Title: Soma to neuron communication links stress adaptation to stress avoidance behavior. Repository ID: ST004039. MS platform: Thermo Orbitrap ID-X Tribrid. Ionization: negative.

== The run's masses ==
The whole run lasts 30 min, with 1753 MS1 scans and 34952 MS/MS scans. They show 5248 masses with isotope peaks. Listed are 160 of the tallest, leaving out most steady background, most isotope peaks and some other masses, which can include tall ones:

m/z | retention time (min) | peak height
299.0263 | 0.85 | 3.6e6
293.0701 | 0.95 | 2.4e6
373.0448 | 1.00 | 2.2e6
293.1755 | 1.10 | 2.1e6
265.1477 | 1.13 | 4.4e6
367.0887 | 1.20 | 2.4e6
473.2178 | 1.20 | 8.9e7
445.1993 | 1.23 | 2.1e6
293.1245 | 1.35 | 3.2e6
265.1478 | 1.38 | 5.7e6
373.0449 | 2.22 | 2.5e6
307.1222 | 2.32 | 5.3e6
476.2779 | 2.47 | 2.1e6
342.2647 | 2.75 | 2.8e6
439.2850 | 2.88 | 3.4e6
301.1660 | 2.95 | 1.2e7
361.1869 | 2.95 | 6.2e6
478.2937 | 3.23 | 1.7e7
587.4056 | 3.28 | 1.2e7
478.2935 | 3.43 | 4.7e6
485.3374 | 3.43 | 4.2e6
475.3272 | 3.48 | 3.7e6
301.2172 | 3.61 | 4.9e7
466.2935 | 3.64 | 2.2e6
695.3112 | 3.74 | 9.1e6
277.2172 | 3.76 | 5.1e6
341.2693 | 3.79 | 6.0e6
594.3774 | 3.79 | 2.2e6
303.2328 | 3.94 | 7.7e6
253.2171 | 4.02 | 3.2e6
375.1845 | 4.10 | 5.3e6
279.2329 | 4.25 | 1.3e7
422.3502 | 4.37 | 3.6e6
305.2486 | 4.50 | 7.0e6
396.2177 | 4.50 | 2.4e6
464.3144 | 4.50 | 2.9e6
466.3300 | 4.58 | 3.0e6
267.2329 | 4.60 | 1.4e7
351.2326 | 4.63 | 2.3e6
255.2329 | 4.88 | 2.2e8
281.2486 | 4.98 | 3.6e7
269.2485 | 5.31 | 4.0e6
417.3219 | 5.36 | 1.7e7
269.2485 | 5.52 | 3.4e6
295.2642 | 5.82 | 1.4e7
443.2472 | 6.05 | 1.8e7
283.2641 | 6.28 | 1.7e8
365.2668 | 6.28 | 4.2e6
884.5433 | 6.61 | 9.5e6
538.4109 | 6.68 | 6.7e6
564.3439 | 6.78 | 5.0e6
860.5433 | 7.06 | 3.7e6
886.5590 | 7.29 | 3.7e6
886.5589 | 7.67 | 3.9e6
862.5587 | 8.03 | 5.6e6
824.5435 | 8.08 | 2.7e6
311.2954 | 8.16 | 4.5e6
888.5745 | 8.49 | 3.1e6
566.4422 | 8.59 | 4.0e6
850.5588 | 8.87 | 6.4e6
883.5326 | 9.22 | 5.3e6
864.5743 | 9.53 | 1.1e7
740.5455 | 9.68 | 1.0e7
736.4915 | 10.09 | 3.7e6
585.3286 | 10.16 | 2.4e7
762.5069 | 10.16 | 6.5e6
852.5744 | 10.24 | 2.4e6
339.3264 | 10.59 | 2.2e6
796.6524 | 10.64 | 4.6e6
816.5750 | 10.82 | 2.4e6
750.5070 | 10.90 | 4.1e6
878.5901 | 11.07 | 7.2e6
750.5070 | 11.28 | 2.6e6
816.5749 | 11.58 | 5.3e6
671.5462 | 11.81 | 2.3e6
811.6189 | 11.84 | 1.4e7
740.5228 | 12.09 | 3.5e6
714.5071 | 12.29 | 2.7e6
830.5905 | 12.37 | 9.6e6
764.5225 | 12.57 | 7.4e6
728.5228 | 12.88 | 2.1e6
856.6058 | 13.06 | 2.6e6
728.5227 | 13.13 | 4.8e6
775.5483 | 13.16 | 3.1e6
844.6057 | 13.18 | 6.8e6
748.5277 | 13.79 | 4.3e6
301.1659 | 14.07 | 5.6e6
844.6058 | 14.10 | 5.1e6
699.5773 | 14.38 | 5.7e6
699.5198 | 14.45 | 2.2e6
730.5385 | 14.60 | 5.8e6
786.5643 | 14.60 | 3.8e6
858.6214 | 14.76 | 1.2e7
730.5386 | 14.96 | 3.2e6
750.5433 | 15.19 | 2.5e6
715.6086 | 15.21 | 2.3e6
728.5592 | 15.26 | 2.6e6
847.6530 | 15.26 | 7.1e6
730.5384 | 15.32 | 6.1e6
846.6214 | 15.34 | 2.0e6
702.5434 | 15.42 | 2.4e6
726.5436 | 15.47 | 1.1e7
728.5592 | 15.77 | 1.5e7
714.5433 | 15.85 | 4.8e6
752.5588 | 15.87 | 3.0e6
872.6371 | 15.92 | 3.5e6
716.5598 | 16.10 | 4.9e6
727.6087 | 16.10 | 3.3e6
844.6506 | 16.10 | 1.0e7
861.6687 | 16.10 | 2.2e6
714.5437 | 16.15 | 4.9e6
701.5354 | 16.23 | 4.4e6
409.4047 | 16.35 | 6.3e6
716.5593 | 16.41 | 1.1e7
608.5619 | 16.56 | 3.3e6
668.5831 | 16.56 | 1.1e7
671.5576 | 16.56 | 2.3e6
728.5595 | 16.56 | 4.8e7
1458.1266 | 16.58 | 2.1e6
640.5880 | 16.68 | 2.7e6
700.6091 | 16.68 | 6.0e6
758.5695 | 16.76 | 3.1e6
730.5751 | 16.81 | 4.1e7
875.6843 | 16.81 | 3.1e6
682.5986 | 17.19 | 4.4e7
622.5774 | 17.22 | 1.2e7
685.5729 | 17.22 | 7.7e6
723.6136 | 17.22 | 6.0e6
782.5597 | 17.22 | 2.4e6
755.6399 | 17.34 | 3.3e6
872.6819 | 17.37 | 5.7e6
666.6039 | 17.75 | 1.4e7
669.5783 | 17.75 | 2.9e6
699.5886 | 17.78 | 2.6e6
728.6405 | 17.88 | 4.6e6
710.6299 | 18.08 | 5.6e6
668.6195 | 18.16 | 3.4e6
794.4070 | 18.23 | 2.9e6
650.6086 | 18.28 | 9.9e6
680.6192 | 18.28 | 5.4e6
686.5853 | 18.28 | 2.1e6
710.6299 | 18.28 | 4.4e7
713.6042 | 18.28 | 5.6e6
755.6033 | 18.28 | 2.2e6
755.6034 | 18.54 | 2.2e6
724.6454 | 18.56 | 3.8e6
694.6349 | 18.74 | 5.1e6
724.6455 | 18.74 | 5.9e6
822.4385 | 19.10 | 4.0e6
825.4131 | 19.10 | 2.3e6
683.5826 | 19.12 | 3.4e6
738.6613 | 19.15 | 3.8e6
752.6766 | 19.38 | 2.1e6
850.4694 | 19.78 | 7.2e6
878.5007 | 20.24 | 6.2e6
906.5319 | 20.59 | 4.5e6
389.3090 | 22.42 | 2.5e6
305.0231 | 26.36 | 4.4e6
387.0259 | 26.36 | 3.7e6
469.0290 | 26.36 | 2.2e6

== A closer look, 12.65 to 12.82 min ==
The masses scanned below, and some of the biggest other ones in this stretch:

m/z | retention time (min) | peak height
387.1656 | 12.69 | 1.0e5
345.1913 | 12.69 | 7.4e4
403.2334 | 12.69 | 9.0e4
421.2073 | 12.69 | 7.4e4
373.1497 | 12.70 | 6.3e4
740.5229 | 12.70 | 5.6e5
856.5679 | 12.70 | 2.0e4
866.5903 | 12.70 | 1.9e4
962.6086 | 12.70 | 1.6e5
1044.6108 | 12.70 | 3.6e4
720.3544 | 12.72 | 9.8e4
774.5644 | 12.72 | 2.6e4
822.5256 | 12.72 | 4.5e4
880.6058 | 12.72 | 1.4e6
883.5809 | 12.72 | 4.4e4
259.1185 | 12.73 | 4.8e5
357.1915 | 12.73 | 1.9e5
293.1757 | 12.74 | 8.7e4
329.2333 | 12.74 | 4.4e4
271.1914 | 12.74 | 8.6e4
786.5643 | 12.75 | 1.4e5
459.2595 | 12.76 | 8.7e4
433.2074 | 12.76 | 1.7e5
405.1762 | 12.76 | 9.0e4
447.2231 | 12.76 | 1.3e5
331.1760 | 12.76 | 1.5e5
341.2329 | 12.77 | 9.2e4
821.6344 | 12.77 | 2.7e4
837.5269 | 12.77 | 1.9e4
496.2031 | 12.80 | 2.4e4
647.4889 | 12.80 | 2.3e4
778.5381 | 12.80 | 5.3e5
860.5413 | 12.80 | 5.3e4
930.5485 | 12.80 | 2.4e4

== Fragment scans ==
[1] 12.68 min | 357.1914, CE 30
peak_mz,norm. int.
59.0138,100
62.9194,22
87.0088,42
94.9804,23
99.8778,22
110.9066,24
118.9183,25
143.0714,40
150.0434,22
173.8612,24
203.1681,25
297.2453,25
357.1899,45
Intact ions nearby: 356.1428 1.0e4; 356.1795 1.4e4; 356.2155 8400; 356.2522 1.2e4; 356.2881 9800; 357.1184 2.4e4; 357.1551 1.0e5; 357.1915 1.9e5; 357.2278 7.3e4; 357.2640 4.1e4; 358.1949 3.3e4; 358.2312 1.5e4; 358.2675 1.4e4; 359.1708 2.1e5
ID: Ion formula probably C18H29O7-. The spectrum may be mixed.

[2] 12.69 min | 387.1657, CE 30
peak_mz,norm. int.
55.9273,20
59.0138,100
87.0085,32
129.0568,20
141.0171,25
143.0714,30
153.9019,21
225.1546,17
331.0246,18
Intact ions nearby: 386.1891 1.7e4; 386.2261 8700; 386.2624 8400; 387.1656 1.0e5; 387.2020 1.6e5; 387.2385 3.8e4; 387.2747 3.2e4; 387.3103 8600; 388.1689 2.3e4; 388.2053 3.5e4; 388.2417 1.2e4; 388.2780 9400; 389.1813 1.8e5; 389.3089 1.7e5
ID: Ion formula probably C18H27O9-. A better scan would help confirm this. Estimated probability 0.89. The spectrum may be mixed.
Annotated peaks:
  59.0138: C2H3O2-
  87.0085: C3H3O3-
  143.0714: C7H11O3-

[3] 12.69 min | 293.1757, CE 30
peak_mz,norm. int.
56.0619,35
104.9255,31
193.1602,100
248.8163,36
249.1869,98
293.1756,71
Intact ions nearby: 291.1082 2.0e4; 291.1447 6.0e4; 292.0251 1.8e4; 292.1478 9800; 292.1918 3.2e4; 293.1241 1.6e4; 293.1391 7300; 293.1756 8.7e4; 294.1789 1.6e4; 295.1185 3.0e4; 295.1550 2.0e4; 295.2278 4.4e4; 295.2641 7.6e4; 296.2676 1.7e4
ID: Ion C17H25O4-, likely [M-H]- of C17H26O4; structure open. Estimated probability 0.78.
Annotated peaks:
  193.1602: C13H21O-
  249.1869: C16H25O2- (CO2 lost)
  293.1756: C17H25O4- (precursor)

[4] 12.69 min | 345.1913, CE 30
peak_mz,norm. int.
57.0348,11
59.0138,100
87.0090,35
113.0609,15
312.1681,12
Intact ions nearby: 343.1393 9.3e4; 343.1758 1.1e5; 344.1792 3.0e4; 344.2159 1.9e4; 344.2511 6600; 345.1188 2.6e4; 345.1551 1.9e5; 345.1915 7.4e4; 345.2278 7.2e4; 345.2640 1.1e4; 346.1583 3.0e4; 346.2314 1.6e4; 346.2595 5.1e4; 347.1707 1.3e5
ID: The ion is C17H29O7-. Estimated probability 0.98.
Annotated peaks:
  57.0348: C3H5O-
  59.0138: C2H3O2-
  87.0090: C3H3O3-
  113.0609: C6H9O2-

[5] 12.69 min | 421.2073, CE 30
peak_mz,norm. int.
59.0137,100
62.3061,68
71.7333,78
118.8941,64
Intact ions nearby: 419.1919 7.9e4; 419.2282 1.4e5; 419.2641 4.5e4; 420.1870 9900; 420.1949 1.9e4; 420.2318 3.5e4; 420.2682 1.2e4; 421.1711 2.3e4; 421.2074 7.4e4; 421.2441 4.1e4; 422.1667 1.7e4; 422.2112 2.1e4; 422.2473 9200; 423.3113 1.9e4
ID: Ion formula probably C19H33O10-. A better scan would help confirm this. Some main peaks are unassigned, so the spectrum may be mixed.

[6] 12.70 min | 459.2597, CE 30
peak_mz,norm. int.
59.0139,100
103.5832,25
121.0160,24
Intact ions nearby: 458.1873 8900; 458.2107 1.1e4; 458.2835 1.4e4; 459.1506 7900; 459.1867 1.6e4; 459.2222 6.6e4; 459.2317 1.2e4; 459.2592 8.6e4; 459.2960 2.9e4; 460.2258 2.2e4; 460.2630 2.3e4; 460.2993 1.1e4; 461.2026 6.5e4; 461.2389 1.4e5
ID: Ion formula probably C23H39O9-. A better scan would help confirm this. Estimated probability 0.74. The spectrum may be mixed.
Annotated peaks:
  59.0139: C2H3O2-

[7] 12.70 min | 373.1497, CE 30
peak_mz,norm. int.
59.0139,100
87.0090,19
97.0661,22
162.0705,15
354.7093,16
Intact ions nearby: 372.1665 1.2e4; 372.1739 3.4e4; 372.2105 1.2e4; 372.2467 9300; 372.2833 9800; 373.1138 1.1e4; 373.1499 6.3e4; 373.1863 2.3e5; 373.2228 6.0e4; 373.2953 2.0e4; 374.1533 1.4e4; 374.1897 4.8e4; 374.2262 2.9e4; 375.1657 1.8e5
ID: Ion formula probably C17H25O9-. Estimated probability 0.61. The spectrum may be mixed.
Annotated peaks:
  59.0139: C2H3O2-
  87.0090: C3H3O3-
  97.0661: C6H9O-

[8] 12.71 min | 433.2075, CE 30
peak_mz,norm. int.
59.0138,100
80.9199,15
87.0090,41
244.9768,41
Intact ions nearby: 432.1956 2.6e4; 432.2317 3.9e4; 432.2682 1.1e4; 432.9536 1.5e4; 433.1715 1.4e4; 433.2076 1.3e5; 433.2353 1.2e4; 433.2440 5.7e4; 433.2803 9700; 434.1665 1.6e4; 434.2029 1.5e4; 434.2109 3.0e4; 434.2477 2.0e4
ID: Ion formula probably C20H33O10-. A better scan would help confirm this. Estimated probability 0.81.
Annotated peaks:
  59.0138: C2H3O2-
  87.0090: C3H3O3-

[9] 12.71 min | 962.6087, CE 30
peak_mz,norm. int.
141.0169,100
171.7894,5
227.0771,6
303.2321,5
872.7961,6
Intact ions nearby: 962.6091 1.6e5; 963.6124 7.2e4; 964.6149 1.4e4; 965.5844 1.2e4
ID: Ion formula probably C51H90NNaO12P-. This ion alone may not settle the call. Estimated probability 0.71.
Annotated peaks:
  141.0169: C4H6NaO4-
  227.0771: C7H15O8-
  303.2321: C20H31O2-

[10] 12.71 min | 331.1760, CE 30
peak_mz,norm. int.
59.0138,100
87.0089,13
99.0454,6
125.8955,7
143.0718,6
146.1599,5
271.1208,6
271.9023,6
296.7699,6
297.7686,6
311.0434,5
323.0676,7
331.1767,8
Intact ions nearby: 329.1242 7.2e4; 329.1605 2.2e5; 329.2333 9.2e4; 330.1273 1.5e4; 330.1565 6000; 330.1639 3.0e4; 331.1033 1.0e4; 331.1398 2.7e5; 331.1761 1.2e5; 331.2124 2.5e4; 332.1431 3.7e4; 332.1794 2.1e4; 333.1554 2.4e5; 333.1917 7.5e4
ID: Ion formula probably C16H27O7-. A better scan would help confirm this. Estimated probability 0.87. The spectrum may be mixed.
Annotated peaks:
  59.0138: C2H3O2-
  87.0089: C3H3O3-
  99.0454: C5H7O2-
  143.0718: C7H11O3-
  331.1767: C16H27O7- (precursor)

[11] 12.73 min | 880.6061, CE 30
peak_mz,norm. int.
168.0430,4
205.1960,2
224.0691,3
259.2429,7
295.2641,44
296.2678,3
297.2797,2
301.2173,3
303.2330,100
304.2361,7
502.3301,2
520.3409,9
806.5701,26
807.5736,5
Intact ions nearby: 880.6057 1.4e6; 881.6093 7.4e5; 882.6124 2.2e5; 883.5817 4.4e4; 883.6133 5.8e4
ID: The fragments point to phosphatidylcholine: PC 19:1_20:4, C47H84NO8P, [M+CH3COO]-.
Annotated peaks:
  168.0430: C4H11NO4P-
  259.2429: C19H31-
  295.2641: C19H35O2-
  303.2330: C20H31O2-
  520.3409: C26H51NO7P-
  806.5701: C46H81NO8P- (C3H6O2 lost)

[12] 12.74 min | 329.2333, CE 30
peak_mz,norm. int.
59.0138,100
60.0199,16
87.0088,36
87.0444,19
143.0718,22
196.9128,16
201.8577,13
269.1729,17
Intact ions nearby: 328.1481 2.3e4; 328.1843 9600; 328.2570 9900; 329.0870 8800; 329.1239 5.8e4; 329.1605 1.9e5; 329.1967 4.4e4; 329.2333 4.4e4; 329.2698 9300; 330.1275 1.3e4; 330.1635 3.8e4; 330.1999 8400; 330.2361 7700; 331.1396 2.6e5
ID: Ion formula probably C18H33O5-. Estimated probability 0.57. The spectrum may be mixed.
Annotated peaks:
  59.0138: C2H3O2-
  87.0088: C3H3O3-
  87.0444: C4H7O2-
  143.0718: C7H11O3-

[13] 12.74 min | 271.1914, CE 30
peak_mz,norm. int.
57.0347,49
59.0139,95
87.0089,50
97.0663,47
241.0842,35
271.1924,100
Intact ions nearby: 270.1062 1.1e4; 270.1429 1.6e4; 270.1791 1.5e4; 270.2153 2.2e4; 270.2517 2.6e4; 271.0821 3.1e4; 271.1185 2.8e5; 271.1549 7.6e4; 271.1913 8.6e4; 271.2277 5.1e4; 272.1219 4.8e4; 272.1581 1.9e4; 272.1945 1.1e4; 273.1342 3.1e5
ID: The ion is C15H27O4-. Estimated probability 0.98.
Annotated peaks:
  57.0347: C3H5O-
  59.0139: C2H3O2-
  87.0089: C3H3O3-
  97.0663: C6H9O-
  271.1924: C15H27O4- (precursor)

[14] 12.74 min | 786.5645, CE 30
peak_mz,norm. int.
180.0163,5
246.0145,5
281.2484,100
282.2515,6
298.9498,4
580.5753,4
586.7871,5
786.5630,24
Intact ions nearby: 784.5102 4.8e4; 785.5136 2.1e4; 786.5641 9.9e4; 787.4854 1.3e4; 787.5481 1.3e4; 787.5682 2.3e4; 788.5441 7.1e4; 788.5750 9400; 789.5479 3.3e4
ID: Tentatively the lipid PS O-37:2 (C43H82NO9P, [M-H]-). Estimated probability 0.54.
Annotated peaks:
  281.2484: C18H33O2-
  786.5630: C43H81NO9P- (precursor)

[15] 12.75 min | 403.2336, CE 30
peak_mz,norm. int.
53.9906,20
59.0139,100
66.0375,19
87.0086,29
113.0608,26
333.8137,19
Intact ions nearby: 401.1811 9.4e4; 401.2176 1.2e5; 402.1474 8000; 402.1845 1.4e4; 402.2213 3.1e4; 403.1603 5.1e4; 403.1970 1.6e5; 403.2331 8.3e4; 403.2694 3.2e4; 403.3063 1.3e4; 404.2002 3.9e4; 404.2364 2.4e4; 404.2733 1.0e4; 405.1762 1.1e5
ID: The ion is C20H35O8-. Estimated probability 0.97.
Annotated peaks:
  59.0139: C2H3O2-
  87.0086: C3H3O3-
  113.0608: C6H9O2-

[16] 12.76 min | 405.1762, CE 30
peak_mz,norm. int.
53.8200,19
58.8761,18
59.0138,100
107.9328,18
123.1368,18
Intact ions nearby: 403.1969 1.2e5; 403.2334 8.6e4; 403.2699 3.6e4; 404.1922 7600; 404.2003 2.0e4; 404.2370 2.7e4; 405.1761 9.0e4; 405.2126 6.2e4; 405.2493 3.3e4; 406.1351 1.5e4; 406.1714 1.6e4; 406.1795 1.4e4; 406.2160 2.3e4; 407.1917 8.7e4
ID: Ion formula probably C18H29O10-. Estimated probability 0.85. The spectrum may be mixed.
Annotated peaks:
  59.0138: C2H3O2-

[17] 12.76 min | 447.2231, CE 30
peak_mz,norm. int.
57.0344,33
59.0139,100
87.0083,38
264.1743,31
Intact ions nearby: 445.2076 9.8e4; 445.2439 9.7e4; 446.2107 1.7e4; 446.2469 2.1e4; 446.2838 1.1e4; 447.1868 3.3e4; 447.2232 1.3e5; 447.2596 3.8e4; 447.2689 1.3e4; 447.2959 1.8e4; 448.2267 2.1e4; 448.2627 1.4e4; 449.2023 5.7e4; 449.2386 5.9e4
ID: The ion is C21H35O10-. Estimated probability 0.98. Class: Prenol lipids.
Annotated peaks:
  57.0344: C3H5O-
  59.0139: C2H3O2-
  87.0083: C3H3O3-

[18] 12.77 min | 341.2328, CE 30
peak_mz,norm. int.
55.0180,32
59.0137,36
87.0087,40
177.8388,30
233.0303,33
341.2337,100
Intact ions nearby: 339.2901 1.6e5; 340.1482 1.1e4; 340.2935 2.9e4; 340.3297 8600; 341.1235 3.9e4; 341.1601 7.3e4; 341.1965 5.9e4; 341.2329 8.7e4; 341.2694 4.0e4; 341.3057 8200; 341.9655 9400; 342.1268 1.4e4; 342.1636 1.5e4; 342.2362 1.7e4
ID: The ion is C19H33O5-. Estimated probability 0.91.
Annotated peaks:
  55.0180: C3H3O-
  59.0137: C2H3O2-
  87.0087: C3H3O3-
  341.2337: C19H33O5- (precursor)

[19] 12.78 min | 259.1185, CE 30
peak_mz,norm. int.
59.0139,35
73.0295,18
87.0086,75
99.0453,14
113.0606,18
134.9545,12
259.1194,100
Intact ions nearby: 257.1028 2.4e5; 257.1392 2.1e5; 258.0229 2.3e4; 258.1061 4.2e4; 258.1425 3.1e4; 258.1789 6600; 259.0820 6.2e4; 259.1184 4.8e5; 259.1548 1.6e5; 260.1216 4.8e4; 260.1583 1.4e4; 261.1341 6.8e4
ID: The ion is C12H19O6-. Estimated probability 1.00.
Annotated peaks:
  59.0139: C2H3O2-
  73.0295: C3H5O2-
  87.0086: C3H3O3-
  99.0453: C5H7O2-
  113.0606: C6H9O2-
  259.1194: C12H19O6- (precursor)

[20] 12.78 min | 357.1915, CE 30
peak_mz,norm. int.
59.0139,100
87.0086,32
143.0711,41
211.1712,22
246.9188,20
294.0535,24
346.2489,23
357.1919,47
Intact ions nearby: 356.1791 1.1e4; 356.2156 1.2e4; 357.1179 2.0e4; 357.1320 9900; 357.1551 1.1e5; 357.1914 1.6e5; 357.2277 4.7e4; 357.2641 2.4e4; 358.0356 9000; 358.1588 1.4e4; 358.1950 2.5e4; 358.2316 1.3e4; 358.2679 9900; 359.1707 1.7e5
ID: The ion is C18H29O7-. Estimated probability 0.98.
Annotated peaks:
  59.0139: C2H3O2-
  87.0086: C3H3O3-
  143.0711: C7H11O3-
  211.1712: C13H23O2-
  357.1919: C18H29O7- (precursor)

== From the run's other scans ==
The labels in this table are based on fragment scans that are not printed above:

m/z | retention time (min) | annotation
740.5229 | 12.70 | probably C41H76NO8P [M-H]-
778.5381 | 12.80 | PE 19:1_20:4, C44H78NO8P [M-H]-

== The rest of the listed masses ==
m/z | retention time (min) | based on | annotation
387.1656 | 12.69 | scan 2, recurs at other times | tentatively C18H27O9- (the spectrum may be mixed) (perhaps background, or a peak's tail)
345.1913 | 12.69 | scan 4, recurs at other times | C17H29O7- (perhaps background, or a peak's tail)
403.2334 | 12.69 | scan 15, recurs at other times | C20H35O8- (perhaps background, or a peak's tail)
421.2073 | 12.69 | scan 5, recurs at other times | tentatively C19H33O10- (the spectrum may be mixed) (perhaps background, or a peak's tail)
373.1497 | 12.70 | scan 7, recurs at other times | tentatively C17H25O9- (the spectrum may be mixed) (perhaps background, or a peak's tail)
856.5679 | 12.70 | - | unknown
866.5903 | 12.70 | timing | probably [M+HCOO]- of the molecule that gives 880.6058 (PC 19:1_20:4)
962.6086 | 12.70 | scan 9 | tentatively C51H90NNaO12P-
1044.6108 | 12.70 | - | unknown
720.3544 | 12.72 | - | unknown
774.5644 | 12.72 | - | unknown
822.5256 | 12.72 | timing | probably [M-H+CH3COONa]- of the molecule that gives 740.5229 (C41H76NO8P)
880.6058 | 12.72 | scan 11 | PC 19:1_20:4, C47H84NO8P [M+CH3COO]-
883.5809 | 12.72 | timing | probably [M+NO3]- of the molecule that gives 880.6058 (PC 19:1_20:4)
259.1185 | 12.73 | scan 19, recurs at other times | C12H19O6- (perhaps background, or a peak's tail)
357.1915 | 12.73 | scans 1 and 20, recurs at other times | tentatively C18H29O7- (the spectrum may be mixed) (perhaps background, or a peak's tail)
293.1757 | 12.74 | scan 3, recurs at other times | probably C17H26O4 [M-H]- (perhaps background, or a peak's tail)
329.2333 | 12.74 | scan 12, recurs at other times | tentatively C18H33O5- (the spectrum may be mixed) (perhaps background, or a peak's tail)
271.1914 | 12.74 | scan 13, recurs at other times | C15H27O4- (perhaps background, or a peak's tail)
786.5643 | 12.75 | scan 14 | tentatively PS O-37:2, C43H82NO9P [M-H]-
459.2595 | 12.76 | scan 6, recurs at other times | tentatively C23H39O9- (the spectrum may be mixed) (perhaps background, or a peak's tail)
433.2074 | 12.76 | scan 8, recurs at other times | tentatively C20H33O10- (perhaps background, or a peak's tail)
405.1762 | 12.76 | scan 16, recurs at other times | tentatively C18H29O10- (the spectrum may be mixed) (perhaps background, or a peak's tail)
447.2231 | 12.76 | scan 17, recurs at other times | C21H35O10- (perhaps background, or a peak's tail)
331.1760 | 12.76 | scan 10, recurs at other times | tentatively C16H27O7- (the spectrum may be mixed) (perhaps background, or a peak's tail)
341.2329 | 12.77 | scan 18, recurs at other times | C19H33O5- (perhaps background, or a peak's tail)
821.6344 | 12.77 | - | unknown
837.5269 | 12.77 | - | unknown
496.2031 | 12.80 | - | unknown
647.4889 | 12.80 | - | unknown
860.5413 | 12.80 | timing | probably [M-H+CH3COONa]- of the molecule that gives 778.5381 (PE 19:1_20:4)
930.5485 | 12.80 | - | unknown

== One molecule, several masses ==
- At 12.70 min, 2 masses probably come from one molecule, C41H76NO8P: 740.5229 [M-H]- and 822.5256 [M-H+CH3COONa]-.
- At 12.72 min, 3 masses probably come from one molecule, PC 19:1_20:4 (C47H84NO8P): 880.6058 [M+CH3COO]-, 866.5903 [M+HCOO]- and 883.5809 [M+NO3]-.
- At 12.80 min, 2 masses probably come from one molecule, PE 19:1_20:4 (C44H78NO8P): 778.5381 [M-H]- and 860.5413 [M-H+CH3COONa]-.